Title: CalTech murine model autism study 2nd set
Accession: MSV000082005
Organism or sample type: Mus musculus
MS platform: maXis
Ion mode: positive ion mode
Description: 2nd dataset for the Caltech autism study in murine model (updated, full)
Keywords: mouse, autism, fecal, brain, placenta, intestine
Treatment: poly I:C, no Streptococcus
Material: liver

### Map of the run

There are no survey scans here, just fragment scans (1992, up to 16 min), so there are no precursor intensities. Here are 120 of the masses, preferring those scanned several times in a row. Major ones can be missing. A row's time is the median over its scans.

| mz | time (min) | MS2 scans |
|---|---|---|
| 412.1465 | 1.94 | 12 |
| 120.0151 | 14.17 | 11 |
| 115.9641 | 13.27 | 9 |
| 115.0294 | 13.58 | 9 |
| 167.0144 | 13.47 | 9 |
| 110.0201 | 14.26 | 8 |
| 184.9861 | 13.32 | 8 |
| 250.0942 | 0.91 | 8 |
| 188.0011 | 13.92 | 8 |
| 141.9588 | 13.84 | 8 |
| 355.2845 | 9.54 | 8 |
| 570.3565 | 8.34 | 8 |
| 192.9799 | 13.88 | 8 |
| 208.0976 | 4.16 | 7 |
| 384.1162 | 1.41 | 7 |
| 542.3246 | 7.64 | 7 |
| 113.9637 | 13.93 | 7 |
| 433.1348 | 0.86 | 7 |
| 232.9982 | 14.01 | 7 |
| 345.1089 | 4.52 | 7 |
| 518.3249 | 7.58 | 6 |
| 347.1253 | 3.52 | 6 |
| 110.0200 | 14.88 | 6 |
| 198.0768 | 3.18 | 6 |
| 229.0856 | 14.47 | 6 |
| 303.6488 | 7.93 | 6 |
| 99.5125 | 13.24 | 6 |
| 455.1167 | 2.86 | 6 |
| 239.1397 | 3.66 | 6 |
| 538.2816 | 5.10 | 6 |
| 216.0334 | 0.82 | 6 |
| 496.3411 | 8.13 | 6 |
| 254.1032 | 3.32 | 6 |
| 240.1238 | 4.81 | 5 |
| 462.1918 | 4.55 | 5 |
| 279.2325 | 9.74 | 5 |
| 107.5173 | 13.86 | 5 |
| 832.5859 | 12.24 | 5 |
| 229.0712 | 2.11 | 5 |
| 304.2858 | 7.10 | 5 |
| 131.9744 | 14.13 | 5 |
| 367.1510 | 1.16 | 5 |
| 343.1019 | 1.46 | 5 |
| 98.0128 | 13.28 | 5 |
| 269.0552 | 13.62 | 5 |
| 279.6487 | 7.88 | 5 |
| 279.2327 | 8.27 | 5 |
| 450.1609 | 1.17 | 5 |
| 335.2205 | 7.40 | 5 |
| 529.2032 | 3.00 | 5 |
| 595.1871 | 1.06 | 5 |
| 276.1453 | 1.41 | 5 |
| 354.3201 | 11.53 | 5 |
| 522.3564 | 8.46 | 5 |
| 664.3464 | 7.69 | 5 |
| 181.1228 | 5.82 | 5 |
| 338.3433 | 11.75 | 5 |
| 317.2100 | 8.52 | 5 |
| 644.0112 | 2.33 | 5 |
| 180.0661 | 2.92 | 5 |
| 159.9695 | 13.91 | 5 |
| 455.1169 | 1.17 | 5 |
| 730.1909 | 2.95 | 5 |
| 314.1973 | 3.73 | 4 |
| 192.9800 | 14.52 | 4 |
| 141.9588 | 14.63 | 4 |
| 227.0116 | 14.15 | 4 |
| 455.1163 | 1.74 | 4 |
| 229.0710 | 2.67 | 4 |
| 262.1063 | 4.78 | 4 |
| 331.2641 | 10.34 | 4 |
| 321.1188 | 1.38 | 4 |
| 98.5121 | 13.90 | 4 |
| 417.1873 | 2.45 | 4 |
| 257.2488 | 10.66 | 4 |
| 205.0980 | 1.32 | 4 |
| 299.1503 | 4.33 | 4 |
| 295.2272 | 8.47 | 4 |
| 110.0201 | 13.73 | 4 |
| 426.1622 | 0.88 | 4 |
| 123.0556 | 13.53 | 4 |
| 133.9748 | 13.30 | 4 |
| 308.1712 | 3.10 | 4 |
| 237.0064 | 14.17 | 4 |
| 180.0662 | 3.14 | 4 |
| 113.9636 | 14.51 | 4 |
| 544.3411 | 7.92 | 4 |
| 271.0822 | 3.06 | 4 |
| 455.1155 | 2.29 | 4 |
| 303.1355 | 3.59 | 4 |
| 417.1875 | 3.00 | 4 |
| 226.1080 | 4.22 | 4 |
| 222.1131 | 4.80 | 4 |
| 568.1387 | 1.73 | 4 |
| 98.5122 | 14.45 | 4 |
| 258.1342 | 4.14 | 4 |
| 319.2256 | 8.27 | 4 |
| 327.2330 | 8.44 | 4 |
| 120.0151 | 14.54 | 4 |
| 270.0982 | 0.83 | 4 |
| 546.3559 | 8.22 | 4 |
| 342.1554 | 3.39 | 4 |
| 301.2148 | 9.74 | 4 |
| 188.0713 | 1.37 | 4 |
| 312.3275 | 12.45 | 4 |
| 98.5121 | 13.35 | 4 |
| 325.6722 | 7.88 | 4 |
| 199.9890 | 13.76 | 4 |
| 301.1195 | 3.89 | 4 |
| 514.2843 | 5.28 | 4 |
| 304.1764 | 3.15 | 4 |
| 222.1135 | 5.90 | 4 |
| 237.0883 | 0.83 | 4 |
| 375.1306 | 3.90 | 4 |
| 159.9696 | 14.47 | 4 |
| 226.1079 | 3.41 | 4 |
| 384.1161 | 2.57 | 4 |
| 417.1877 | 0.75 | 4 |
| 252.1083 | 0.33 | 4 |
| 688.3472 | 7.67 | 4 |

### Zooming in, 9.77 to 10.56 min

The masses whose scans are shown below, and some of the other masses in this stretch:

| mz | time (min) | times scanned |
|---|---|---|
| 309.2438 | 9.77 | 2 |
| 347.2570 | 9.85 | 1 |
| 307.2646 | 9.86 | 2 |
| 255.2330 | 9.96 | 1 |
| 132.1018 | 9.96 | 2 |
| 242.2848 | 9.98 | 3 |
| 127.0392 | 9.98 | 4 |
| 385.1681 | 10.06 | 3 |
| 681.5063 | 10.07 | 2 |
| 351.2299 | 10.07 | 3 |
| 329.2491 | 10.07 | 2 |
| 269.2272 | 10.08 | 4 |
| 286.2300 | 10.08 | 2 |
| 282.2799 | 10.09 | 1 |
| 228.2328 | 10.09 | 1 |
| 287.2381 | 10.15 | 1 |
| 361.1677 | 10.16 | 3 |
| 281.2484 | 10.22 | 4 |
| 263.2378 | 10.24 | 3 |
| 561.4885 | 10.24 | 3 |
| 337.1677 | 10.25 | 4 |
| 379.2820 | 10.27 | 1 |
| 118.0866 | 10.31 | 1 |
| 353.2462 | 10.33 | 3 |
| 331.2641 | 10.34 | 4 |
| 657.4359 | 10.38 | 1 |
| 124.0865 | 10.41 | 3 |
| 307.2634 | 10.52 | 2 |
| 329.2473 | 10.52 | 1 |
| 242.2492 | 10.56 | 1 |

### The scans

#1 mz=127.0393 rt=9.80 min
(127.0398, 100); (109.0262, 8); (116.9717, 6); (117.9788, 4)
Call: The ion is C6H7O3+.

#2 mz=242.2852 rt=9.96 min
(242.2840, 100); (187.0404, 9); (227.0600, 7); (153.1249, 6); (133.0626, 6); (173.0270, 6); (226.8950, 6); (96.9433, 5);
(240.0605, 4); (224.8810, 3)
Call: Best ion formula, uncertain: C16H36N+.

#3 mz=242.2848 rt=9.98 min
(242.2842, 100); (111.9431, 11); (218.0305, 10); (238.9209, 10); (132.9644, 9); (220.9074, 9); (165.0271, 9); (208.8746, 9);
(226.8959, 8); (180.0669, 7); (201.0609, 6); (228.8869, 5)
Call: Best ion formula, uncertain: C16H36N+.

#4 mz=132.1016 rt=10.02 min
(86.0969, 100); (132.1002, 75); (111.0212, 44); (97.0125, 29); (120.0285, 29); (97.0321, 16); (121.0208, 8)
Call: Precursor loses CH2O2 to 86.0969. By mass alone: 86.0969 C5H12N+. Commonly read as 86.0969 (leucine or isoleucine immonium), though other structures fit. Formula: undetermined. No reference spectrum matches.

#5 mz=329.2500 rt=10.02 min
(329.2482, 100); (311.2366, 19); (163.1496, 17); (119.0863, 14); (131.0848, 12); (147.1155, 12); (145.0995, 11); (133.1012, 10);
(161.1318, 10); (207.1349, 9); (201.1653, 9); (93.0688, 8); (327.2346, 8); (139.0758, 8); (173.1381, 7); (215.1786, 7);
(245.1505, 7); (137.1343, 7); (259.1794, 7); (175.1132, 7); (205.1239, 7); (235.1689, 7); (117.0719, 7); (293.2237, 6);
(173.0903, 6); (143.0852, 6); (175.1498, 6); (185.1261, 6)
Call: Best ion formula, uncertain: C22H33O2+.

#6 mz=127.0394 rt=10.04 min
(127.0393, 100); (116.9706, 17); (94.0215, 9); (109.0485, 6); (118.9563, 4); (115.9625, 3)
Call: Best ion formula, uncertain: C6H7O3+.

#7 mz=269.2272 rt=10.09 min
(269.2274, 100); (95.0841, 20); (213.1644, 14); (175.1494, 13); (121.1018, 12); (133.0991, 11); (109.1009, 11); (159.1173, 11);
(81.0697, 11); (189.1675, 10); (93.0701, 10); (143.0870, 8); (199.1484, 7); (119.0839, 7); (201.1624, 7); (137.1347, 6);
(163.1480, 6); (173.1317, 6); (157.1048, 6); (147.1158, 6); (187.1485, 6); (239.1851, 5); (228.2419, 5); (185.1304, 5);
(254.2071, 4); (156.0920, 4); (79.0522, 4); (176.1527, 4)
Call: The ion is C20H29+.

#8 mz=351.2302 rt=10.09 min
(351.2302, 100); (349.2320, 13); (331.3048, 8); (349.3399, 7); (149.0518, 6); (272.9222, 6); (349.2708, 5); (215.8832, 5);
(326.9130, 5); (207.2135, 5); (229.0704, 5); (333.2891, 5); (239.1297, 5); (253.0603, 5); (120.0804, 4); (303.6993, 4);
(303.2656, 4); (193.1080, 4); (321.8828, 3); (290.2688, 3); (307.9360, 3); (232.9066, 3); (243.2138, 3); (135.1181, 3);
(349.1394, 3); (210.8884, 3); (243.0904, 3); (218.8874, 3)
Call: By mass alone: 135.1181 C10H15+, 120.0804 C8H10N+. Commonly read as 120.0804 (phenylalanine immonium), though other structures fit. Formula: undetermined. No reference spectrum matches.

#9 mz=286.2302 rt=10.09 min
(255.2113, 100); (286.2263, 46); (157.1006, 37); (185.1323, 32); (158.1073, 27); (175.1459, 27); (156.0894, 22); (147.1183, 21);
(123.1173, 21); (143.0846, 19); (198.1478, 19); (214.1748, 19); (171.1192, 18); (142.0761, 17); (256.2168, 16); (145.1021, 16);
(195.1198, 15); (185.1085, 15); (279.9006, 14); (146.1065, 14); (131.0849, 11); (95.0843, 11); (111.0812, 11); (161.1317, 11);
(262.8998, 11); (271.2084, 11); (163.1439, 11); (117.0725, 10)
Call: By mass alone: 145.1021 C11H13+, 123.1173 C9H15+. Formula: undetermined. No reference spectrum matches.

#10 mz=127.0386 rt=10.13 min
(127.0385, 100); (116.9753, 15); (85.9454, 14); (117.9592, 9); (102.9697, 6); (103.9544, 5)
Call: Likely inorganic or metal-containing ion. This scan alone may not settle the call.

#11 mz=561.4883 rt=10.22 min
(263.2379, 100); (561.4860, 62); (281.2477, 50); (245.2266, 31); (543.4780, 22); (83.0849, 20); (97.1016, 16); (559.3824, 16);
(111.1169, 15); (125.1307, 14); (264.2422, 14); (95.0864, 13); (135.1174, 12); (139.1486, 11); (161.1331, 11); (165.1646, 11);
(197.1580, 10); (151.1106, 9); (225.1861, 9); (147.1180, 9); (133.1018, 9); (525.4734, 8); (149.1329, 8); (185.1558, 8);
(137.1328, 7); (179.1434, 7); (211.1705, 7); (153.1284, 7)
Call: The ion is C36H65O4+. Likely class: Fatty Acyls.
Peak assignments:
  83.0849: C6H11+
  95.0864: C7H11+
  97.1016: C7H13+
  111.1169: C8H15+
  133.1018: C10H13+
  135.1174: C10H15+
  137.1328: C10H17+
  139.1486: C10H19+
  147.1180: C11H15+
  149.1329: C11H17+
  153.1284: C10H17O+
  161.1331: C12H17+
  165.1646: C12H21+
  179.1434: C12H19O+
  211.1705: C13H23O2+
  225.1861: C14H25O2+
  245.2266: C18H29+
  263.2379: C18H31O+
  281.2477: C18H33O2+
  543.4780: C36H63O3+ (H2O lost)
  561.4860: C36H65O4+ (precursor)

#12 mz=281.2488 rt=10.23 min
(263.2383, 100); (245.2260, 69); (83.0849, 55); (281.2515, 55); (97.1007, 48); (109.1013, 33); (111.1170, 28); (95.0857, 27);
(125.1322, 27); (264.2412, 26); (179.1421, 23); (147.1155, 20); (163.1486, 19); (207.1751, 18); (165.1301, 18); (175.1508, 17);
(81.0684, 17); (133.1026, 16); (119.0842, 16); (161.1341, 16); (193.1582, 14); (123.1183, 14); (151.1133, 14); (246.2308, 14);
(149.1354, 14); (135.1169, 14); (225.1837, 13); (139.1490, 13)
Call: Precursor loses H2O to 263.2383. Ranked ion formulas (unconfirmed): C18H33O2+ 0.91. If C18H33O2+: assigned product ions: 263.2383 C18H31O+, 245.2260 C18H29+, 207.1751 C14H23O+, 193.1582 C13H21O+, 163.1486 C12H19+, 139.1490 C10H19+, 135.1169 C10H15+, 125.1322 C9H17+, 111.1170 C8H15+, 109.1013 C8H13+, 97.1007 C7H13+, 95.0857 C7H11+, 83.0849 C6H11+. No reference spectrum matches.

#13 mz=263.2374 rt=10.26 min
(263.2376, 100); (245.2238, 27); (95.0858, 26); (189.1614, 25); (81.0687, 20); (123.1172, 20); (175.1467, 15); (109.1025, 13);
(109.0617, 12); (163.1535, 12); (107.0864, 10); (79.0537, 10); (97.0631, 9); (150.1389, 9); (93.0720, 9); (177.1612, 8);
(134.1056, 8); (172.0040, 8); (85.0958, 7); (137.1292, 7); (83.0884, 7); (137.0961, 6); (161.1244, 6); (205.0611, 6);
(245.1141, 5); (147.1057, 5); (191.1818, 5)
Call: The ion is C18H31O+. May be an in-source fragment.

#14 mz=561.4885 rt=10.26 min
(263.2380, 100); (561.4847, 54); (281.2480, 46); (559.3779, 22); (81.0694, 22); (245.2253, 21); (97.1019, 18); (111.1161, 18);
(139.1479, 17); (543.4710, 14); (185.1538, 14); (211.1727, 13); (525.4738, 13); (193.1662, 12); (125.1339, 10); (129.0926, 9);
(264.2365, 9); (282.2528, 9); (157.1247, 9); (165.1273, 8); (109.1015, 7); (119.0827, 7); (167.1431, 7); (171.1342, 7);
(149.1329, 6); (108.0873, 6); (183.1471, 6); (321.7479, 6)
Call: Ranked ion formulas (unconfirmed): C36H65O4+ 0.59. The first would be C36H64O4 as [M+H]+. If C36H65O4+: assigned ions: 281.2480 C18H33O2+, 263.2380 C18H31O+, 185.1538 C11H21O2+, 167.1431 C11H19O+, 165.1273 C11H17O+, 149.1329 C11H17+, 139.1479 C10H19+, 109.1015 C8H13+, 97.1019 C7H13+, 81.0694 C6H9+. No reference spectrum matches.

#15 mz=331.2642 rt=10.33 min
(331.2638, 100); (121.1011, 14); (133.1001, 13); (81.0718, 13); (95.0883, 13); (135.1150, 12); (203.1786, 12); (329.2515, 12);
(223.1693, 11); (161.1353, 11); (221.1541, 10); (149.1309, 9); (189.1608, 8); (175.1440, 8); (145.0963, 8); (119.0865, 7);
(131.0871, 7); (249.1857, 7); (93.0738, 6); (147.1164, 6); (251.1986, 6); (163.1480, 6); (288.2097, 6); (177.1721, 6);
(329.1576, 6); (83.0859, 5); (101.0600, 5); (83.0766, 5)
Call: The ion is C22H35O2+.

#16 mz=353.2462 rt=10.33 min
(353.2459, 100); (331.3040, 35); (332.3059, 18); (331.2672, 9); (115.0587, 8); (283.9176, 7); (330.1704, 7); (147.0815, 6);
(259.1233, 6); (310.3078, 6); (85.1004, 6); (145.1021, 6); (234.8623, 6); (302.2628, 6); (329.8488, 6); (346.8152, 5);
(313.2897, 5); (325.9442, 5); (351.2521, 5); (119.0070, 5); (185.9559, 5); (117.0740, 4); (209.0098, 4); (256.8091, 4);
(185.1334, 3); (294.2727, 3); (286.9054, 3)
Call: The ion is C22H34NaO2+. Another ion of the same compound would help confirm this.

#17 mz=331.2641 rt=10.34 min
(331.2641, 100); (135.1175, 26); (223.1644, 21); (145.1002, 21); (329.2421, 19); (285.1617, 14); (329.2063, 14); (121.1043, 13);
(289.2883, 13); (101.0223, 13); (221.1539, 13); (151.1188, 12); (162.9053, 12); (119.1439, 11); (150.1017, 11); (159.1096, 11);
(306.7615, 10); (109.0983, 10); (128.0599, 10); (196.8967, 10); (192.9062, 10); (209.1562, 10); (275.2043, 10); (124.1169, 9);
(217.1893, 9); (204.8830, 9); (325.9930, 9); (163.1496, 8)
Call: The ion is C22H35O2+.

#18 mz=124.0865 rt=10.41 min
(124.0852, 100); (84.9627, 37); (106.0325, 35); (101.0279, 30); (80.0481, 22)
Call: The ion is C6H10N3+. This scan alone may not settle the call.

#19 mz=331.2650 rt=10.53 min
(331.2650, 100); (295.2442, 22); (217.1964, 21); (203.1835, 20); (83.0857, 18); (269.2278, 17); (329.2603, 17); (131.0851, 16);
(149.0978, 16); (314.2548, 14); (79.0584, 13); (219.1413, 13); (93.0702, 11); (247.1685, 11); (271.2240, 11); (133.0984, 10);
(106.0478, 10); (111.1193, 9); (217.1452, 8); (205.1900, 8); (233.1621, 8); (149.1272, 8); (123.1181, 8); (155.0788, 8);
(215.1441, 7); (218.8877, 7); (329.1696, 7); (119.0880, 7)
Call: The ion is C22H35O2+.

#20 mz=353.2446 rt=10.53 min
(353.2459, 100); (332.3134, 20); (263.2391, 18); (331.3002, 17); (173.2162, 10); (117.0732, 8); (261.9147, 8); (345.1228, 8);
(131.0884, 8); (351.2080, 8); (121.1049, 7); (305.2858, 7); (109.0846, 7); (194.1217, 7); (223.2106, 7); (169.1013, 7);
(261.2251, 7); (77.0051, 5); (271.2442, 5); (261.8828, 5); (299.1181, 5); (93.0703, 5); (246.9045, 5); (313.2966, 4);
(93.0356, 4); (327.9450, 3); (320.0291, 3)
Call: Best ion formula, uncertain: C22H34NaO2+. Another ion of the same compound would help confirm this.

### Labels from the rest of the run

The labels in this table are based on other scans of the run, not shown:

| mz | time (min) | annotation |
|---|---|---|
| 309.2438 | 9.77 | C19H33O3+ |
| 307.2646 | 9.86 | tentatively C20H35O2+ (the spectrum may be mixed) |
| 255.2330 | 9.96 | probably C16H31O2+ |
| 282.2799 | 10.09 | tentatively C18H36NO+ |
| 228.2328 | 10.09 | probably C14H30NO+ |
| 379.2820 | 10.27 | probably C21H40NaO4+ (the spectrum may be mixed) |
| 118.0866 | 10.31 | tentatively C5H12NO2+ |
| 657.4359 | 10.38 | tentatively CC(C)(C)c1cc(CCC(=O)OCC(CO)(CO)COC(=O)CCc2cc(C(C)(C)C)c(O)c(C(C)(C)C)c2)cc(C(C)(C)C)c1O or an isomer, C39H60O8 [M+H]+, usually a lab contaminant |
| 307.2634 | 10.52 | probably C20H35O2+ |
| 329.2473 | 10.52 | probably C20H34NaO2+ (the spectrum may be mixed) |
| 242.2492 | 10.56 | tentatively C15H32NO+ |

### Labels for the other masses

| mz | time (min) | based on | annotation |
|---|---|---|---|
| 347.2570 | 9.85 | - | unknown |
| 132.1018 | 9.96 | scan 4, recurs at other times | unknown (perhaps background, or a peak's tail) |
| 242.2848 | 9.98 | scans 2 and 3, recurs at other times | tentatively C16H36N+ (perhaps background, or a peak's tail) |
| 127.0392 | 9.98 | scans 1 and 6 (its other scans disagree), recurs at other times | probably C6H7O3+ (perhaps background, or a peak's tail) |
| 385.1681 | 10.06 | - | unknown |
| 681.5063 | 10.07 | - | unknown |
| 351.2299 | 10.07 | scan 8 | unknown |
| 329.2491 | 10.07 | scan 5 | tentatively C22H33O2+ |
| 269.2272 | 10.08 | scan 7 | probably C20H29+ |
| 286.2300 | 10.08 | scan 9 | unknown |
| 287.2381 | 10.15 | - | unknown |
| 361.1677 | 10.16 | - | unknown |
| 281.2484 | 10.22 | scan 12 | unknown |
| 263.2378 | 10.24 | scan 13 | probably C18H31O+ |
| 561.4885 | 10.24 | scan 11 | C36H65O4+ |
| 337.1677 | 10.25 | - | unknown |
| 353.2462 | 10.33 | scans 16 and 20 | probably C22H34NaO2+ |
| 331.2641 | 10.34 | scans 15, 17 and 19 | probably C22H35O2+ |
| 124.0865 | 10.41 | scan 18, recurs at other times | probably C6H10N3+ (perhaps background, or a peak's tail) |